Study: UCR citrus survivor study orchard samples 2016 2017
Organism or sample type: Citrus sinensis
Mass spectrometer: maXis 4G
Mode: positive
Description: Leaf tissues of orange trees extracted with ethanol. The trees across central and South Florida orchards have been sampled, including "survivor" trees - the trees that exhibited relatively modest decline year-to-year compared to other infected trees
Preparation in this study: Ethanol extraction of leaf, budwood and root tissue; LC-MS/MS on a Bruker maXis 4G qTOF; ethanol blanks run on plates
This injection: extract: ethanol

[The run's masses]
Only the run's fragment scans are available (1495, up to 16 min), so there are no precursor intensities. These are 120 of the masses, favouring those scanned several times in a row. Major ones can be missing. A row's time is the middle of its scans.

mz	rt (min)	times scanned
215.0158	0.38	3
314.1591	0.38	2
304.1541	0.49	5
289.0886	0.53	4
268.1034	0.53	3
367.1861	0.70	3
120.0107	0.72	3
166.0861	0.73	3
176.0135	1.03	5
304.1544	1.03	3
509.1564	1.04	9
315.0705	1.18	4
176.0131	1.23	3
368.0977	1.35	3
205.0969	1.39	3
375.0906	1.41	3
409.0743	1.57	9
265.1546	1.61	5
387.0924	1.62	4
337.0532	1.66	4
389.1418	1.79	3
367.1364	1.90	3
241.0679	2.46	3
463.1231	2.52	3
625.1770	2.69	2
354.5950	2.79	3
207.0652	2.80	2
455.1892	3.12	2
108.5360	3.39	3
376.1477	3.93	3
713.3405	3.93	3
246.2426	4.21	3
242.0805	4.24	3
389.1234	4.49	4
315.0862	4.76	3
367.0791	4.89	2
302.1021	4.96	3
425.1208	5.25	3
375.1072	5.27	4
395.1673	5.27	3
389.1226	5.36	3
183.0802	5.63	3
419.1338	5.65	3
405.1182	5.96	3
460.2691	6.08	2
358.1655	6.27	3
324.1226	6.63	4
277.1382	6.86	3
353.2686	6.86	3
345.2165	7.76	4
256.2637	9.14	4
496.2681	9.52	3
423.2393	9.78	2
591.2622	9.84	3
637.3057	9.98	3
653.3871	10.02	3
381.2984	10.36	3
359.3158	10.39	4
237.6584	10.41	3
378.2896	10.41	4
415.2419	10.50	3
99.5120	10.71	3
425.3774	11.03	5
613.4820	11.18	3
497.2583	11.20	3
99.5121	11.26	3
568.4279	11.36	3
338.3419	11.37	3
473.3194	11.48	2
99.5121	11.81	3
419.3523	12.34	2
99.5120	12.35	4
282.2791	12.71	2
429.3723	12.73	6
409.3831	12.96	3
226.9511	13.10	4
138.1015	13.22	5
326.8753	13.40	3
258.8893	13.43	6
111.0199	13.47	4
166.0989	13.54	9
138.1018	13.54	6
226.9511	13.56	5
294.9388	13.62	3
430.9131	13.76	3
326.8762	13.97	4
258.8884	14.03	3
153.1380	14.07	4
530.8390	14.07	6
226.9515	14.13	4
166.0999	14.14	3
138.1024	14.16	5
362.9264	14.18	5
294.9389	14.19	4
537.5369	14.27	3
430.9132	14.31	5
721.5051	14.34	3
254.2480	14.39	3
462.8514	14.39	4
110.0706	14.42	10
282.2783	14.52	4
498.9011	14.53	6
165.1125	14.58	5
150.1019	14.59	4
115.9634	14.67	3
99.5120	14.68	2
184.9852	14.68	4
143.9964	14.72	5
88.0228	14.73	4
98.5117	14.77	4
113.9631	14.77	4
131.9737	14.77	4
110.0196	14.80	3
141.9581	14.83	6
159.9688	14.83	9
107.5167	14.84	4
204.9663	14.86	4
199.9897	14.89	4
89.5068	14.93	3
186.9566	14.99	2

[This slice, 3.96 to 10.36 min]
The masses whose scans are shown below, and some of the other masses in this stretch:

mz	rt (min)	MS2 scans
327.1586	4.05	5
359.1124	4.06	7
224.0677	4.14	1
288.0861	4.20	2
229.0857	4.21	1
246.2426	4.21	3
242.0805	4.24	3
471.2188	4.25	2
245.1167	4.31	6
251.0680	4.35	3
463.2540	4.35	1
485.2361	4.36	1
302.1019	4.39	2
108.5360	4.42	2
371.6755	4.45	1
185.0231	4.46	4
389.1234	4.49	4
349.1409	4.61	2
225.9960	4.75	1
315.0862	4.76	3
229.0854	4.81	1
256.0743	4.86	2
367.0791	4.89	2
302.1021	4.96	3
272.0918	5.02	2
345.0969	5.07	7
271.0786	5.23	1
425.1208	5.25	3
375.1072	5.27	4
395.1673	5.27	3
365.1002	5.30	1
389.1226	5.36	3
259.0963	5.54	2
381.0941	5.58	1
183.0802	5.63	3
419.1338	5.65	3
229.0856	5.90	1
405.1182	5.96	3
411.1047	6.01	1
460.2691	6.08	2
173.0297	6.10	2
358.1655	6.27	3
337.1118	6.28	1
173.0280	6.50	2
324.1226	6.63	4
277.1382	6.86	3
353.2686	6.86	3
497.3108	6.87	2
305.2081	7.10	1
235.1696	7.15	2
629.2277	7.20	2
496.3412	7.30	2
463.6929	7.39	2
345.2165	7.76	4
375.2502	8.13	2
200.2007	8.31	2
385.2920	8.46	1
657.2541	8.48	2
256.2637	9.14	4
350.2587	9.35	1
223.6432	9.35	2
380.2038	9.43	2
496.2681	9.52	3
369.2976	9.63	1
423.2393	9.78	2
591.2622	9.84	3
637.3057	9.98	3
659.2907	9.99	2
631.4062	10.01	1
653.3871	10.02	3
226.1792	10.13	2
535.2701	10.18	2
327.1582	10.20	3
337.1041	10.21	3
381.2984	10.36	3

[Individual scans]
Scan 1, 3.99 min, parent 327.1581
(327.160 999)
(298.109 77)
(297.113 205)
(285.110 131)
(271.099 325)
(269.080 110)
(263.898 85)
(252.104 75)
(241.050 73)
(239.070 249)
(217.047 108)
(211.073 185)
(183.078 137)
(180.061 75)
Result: C20H23O4+; most likely C20H22O4 as [M+H]+. No structure assigned.

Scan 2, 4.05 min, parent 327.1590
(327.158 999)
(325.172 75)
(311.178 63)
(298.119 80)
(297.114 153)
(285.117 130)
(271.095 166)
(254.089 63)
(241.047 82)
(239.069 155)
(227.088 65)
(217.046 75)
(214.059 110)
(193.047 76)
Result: Tentative composition C20H23O4+.

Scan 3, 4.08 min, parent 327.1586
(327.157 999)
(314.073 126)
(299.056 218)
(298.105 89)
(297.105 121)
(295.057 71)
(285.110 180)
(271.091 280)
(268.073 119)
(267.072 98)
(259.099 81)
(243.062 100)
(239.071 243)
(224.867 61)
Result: Tentative composition C20H23O4+.

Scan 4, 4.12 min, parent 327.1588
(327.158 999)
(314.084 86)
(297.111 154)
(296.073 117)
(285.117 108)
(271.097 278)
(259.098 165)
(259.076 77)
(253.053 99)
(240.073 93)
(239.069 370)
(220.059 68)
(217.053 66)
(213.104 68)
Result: Composition C20H23O4+; not identified further.

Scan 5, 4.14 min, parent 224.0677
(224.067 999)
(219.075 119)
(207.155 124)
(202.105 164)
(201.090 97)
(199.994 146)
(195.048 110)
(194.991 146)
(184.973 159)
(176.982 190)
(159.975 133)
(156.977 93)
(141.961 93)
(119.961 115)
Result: Composition C12H11NNaO2+; not identified further. This ion alone may not settle the call. Some main peaks are unassigned, so the spectrum may be mixed.

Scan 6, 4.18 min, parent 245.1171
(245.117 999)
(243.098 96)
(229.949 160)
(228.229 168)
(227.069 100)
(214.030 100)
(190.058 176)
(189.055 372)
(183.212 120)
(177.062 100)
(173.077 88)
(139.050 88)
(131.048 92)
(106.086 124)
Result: Tentatively Osthole, COc1ccc2ccc(=O)oc2c1CC=C(C)C or a related isomer (C15H16O3, [M+H]+).

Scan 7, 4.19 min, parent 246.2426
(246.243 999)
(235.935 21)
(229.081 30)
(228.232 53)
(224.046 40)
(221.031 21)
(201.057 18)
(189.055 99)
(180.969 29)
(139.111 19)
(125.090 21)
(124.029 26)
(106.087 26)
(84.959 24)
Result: Tentative composition C14H32NO2+.

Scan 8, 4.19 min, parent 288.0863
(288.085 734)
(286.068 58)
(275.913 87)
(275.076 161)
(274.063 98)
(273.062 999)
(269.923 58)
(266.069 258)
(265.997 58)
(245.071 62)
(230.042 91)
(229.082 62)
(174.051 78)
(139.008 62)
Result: C15H14NO5+; most likely C15H13NO5 as [M+H]+. No structure assigned. This scan alone may not settle the call.

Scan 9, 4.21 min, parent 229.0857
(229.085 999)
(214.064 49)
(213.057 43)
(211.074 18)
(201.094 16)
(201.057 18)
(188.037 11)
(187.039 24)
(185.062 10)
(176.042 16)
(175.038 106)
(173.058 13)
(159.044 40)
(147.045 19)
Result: C14H13O3+; most likely C14H12O3 as [M+H]+. No structure assigned.
Annotated peaks: 147.045 C9H7O2+; 159.044 C10H7O2+; 175.038 C10H7O3+; 187.039 C11H7O3+; 211.074 C14H11O2+; 229.085 C14H13O3+ (precursor)
Structure candidates for C14H12O3 [M+H]+, most likely first: 19% Seselin, CC1(C)C=Cc2c(ccc3ccc(=O)oc23)O1; 11% Xanthyletin, CC1(C)C=Cc2cc3ccc(=O)oc3cc2O1; 70% something else

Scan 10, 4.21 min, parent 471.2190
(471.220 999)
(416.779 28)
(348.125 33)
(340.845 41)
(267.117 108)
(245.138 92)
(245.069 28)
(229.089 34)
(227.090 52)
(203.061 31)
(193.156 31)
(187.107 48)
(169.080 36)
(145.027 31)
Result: Composition C21H36NaO10+; not identified further. This scan alone may not settle the call.

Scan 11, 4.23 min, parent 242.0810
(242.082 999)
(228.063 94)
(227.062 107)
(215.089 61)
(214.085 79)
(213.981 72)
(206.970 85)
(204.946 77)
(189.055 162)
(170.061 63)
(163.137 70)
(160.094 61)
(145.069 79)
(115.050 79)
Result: Tentative composition C14H12NO3+.

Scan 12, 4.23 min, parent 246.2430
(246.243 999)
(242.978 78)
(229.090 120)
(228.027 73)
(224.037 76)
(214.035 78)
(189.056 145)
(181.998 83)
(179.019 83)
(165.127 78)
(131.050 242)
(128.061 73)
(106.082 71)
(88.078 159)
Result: Tentative composition C14H32NO2+.

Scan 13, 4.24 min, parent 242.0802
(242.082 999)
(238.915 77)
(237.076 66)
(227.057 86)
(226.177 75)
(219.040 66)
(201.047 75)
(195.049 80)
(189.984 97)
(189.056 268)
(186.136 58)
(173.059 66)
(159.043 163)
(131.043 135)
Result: Composition C14H12NO3+; not identified further. This scan alone may not settle the call.

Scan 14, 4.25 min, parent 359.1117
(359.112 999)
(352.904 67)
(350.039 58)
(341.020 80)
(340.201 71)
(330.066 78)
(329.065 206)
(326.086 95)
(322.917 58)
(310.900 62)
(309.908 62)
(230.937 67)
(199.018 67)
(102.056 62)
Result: Tentative composition C19H19O7+.

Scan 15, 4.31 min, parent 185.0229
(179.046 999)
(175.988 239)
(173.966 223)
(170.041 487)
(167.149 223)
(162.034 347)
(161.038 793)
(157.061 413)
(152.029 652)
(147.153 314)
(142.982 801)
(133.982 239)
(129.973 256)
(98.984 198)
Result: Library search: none. No formula scored well.

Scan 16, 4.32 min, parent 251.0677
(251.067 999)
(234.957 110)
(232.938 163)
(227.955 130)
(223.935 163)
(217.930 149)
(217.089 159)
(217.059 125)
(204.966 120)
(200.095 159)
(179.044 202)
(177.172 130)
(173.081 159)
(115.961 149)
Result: Composition C14H12NaO3+; not identified further. This ion alone may not settle the call. Some main peaks are unassigned, so the spectrum may be mixed.

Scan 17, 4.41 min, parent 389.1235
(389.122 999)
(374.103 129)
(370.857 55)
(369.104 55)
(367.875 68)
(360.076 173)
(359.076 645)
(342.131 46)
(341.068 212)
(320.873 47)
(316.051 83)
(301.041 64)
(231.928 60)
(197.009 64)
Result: C20H21O8+; most likely C20H20O8 as [M+H]+. No structure assigned.
Annotated peaks: 197.009 C8H5O6+; 341.068 C18H13O7+; 359.076 C18H15O8+; 389.122 C20H21O8+ (precursor)

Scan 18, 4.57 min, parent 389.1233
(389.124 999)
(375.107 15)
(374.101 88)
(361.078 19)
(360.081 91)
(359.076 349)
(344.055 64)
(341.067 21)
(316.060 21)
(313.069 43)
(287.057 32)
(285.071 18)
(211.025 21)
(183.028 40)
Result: C20H21O8+; most likely C20H20O8 as [M+H]+. No structure assigned. Likely class: Flavonoids.
Annotated peaks: 183.028 C8H7O5+; 211.025 C9H7O6+; 287.057 C15H11O6+; 313.069 C17H13O6+; 341.067 C18H13O7+; 359.076 C18H15O8+; 389.124 C20H21O8+ (precursor)

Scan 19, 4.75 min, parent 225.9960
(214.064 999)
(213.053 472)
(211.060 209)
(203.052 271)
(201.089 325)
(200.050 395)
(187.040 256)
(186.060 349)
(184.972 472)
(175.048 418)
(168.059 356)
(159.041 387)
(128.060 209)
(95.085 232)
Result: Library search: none. No formula scored well.

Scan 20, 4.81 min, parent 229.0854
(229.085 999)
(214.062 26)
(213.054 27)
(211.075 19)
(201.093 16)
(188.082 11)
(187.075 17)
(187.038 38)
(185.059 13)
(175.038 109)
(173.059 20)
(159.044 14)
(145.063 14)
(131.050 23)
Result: C14H13O3+; most likely C14H12O3 as [M+H]+. No structure assigned.
Annotated peaks: 131.050 C9H7O+; 159.044 C10H7O2+; 173.059 C11H9O2+; 175.038 C10H7O3+; 185.059 C12H9O2+; 187.038 C11H7O3+; 187.075 C12H11O2+; 211.075 C14H11O2+; 213.054 C13H9O3+; 229.085 C14H13O3+ (precursor)
Structure candidates for C14H12O3 [M+H]+, most likely first: 19% Seselin, CC1(C)C=Cc2c(ccc3ccc(=O)oc23)O1; 11% Xanthyletin, CC1(C)C=Cc2cc3ccc(=O)oc3cc2O1; 70% something else

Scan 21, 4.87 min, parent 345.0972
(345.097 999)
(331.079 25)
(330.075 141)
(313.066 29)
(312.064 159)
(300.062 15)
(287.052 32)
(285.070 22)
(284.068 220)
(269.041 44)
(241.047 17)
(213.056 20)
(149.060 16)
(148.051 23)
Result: C18H17O7+; most likely C18H16O7 as [M+H]+. No structure assigned. Likely class: Flavonoids.
Annotated peaks: 149.060 C9H9O2+; 213.056 C13H9O3+; 241.047 C14H9O4+; 345.097 C18H17O7+ (precursor)
Structure candidates for C18H16O7 [M+H]+, most likely first: 50% Cirsilineol, COc1cc(-c2cc(=O)c3c(O)c(OC)c(OC)cc3o2)ccc1O; 31% Eupatorin, COc1ccc(-c2cc(=O)c3c(O)c(OC)c(OC)cc3o2)cc1O; 19% something else

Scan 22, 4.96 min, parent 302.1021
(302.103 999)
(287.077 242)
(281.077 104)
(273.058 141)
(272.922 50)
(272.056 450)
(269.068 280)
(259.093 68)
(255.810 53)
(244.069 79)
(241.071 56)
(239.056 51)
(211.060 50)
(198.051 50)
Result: Composition C16H16NO5+; not identified further.
Annotated peaks: 211.060 C10H11O5+; 272.056 C14H10NO5+; 302.103 C16H16NO5+ (precursor)
Structure candidates for C16H15NO5 [M+H]+, most likely first: 10% Citrusinine I, COc1cc(O)c2c(=O)c3cccc(O)c3n(C)c2c1OC; 4% 1,5-dihydroxy-2,3-dimethoxy-10-methyl-9-acridone, COc1cc2c(c(O)c1OC)c(=O)c1cccc(O)c1n2C; 4% Citpressine I, COc1cc(O)c2c(=O)c3ccc(O)c(OC)c3n(C)c2c1; 82% something else

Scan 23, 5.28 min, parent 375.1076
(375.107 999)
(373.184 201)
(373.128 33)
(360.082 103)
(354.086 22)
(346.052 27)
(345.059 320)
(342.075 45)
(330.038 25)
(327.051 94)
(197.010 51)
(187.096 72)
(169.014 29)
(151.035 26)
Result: C19H19O8+; most likely C19H18O8 as [M+H]+. No structure assigned.
Annotated peaks: 169.014 C7H5O5+; 327.051 C17H11O7+; 345.059 C17H13O8+; 375.107 C19H19O8+ (precursor)

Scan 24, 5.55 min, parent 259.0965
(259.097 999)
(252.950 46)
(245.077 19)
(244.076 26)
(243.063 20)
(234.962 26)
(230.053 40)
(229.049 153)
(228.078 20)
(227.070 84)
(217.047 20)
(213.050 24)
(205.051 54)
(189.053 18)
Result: Composition C15H15O4+; not identified further.
Annotated peaks: 189.053 C11H9O3+; 227.070 C14H11O3+; 229.049 C13H9O4+; 243.063 C14H11O4+; 259.097 C15H15O4+ (precursor)
Structure candidates for C15H14O4 [M+H]+, most likely first: 7% Xanthoxyletin, COc1c2c(cc3oc(=O)ccc13)OC(C)(C)C=C2; 5% 4-methoxy-8,8-dimethylpyrano[2,3-f]chromen-2-one, COc1cc(=O)oc2c3c(ccc12)OC(C)(C)C=C3; 4% Luvangetin, COc1c2c(cc3ccc(=O)oc13)C=CC(C)(C)O2; 4% 6-methoxy-8,8-dimethyl-2H,8H-pyrano[3,2-g]chromen-2-one, COC1=CC(C)(C)Oc2cc3oc(=O)ccc3cc21; 4% 5-Methoxyseselin, COc1cc2c(c3oc(=O)ccc13)C=CC(C)(C)O2; 76% something else

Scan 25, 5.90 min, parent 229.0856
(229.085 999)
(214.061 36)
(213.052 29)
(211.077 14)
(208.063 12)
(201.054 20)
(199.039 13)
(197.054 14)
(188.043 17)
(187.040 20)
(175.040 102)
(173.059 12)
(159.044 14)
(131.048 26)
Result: C14H13O3+; most likely C14H12O3 as [M+H]+. No structure assigned.
Annotated peaks: 131.048 C9H7O+; 159.044 C10H7O2+; 173.059 C11H9O2+; 175.040 C10H7O3+; 187.040 C11H7O3+; 199.039 C12H7O3+; 201.054 C12H9O3+; 229.085 C14H13O3+ (precursor)
Structure candidates for C14H12O3 [M+H]+, most likely first: 18% Seselin, CC1(C)C=Cc2c(ccc3ccc(=O)oc23)O1; 11% Xanthyletin, CC1(C)C=Cc2cc3ccc(=O)oc3cc2O1; 71% something else

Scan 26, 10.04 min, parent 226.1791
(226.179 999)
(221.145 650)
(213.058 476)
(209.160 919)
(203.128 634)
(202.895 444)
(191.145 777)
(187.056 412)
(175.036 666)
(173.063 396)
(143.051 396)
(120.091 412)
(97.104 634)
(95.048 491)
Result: Tentative composition C13H24NO2+. This scan alone may not settle the call. Some main peaks are unassigned, so the spectrum may be mixed.

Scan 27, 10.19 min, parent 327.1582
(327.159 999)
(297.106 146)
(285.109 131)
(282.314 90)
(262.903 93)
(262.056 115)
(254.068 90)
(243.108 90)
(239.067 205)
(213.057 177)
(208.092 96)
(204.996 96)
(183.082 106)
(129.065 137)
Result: Tentative composition C20H23O4+. This scan alone may not settle the call.

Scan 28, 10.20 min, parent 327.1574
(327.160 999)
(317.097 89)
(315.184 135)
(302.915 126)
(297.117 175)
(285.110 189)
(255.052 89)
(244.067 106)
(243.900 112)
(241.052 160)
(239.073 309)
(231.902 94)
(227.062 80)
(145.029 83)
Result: Composition C20H23O4+; not identified further. This scan alone may not settle the call.

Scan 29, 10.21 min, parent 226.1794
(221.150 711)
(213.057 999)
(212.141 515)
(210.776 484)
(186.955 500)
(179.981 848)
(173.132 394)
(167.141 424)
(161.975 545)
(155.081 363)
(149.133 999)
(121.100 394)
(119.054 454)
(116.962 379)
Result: Composition C13H24NO2+; not identified further. This scan alone may not settle the call. Some main peaks are unassigned, so the spectrum may be mixed.

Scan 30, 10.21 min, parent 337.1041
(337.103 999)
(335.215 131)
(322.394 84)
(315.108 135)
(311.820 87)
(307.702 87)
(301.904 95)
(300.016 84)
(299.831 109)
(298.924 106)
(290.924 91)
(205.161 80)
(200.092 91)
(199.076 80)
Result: Tentative composition C18H18NaO5+. This scan alone may not settle the call.

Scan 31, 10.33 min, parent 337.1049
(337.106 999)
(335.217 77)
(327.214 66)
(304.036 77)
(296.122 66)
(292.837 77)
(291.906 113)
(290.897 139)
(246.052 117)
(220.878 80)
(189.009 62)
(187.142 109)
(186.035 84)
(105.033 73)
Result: Tentative composition C18H18NaO5+. This scan alone may not settle the call.

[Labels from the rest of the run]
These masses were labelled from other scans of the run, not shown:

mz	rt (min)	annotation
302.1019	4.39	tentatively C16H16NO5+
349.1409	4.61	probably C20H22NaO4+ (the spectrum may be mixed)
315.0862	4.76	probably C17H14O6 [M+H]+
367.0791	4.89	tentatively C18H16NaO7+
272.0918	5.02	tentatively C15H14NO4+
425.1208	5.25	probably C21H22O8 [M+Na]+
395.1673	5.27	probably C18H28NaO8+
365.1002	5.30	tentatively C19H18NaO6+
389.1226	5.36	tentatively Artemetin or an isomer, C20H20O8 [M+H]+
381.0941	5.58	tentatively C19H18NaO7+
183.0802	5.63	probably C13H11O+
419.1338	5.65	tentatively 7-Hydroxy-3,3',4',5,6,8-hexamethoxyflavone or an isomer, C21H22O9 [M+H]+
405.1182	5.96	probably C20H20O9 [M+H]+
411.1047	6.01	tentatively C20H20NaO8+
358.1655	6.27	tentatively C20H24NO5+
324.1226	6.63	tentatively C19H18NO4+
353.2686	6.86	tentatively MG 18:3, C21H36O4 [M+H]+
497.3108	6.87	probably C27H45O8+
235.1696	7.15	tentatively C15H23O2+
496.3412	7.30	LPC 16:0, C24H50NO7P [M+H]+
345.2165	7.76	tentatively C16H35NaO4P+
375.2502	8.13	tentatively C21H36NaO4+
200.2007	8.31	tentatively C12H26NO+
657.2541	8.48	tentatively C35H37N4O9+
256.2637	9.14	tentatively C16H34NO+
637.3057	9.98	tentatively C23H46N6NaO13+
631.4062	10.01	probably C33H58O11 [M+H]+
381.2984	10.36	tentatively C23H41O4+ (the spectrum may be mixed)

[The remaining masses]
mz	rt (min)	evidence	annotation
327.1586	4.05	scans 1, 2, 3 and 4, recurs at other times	probably C20H22O4 [M+H]+ (perhaps background, or a peak's tail)
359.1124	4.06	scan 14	tentatively C19H19O7+
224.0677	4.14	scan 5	probably C12H11NNaO2+ (the spectrum may be mixed)
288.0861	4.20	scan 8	probably C15H13NO5 [M+H]+
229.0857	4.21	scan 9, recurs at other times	probably C14H12O3 [M+H]+ (perhaps background, or a peak's tail)
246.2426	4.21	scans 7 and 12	tentatively C14H32NO2+
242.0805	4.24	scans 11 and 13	tentatively C14H12NO3+
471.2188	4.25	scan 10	probably C21H36NaO10+
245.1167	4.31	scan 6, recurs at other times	tentatively Osthole or an isomer, C15H16O3 [M+H]+ (perhaps background, or a peak's tail)
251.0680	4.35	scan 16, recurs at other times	probably C14H12NaO3+ (the spectrum may be mixed) (perhaps background, or a peak's tail)
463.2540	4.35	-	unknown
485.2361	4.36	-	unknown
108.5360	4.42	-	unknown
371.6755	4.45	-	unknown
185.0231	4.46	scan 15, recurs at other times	unknown (perhaps background, or a peak's tail)
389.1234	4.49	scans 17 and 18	probably C20H20O8 [M+H]+
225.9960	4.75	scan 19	unknown
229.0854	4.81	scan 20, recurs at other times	probably C14H12O3 [M+H]+ (perhaps background, or a peak's tail)
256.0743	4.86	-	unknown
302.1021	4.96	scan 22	C16H16NO5+
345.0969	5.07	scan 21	probably C18H16O7 [M+H]+
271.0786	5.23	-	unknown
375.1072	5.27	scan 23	probably C19H18O8 [M+H]+
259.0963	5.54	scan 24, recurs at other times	C15H15O4+ (perhaps background, or a peak's tail)
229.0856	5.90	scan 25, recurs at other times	probably C14H12O3 [M+H]+ (perhaps background, or a peak's tail)
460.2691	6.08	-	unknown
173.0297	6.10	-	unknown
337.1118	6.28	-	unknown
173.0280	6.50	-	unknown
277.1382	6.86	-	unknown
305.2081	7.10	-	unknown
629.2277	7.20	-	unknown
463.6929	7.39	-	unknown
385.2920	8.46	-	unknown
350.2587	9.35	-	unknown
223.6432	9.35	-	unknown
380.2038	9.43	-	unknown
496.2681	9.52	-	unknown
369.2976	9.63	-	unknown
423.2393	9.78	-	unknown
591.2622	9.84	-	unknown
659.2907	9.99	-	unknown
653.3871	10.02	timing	probably [M+Na]+ of the molecule that gives 631.4062 (C33H58O11)
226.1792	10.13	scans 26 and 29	tentatively C13H24NO2+ (the spectrum may be mixed)
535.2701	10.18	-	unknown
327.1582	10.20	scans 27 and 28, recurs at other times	tentatively C20H23O4+ (perhaps background, or a peak's tail)
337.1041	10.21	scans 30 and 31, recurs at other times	tentatively C18H18NaO5+ (perhaps background, or a peak's tail)

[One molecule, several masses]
- At 10.01 min, 2 masses probably come from one molecule, C33H58O11: 631.4062 [M+H]+ and 653.3871 [M+Na]+.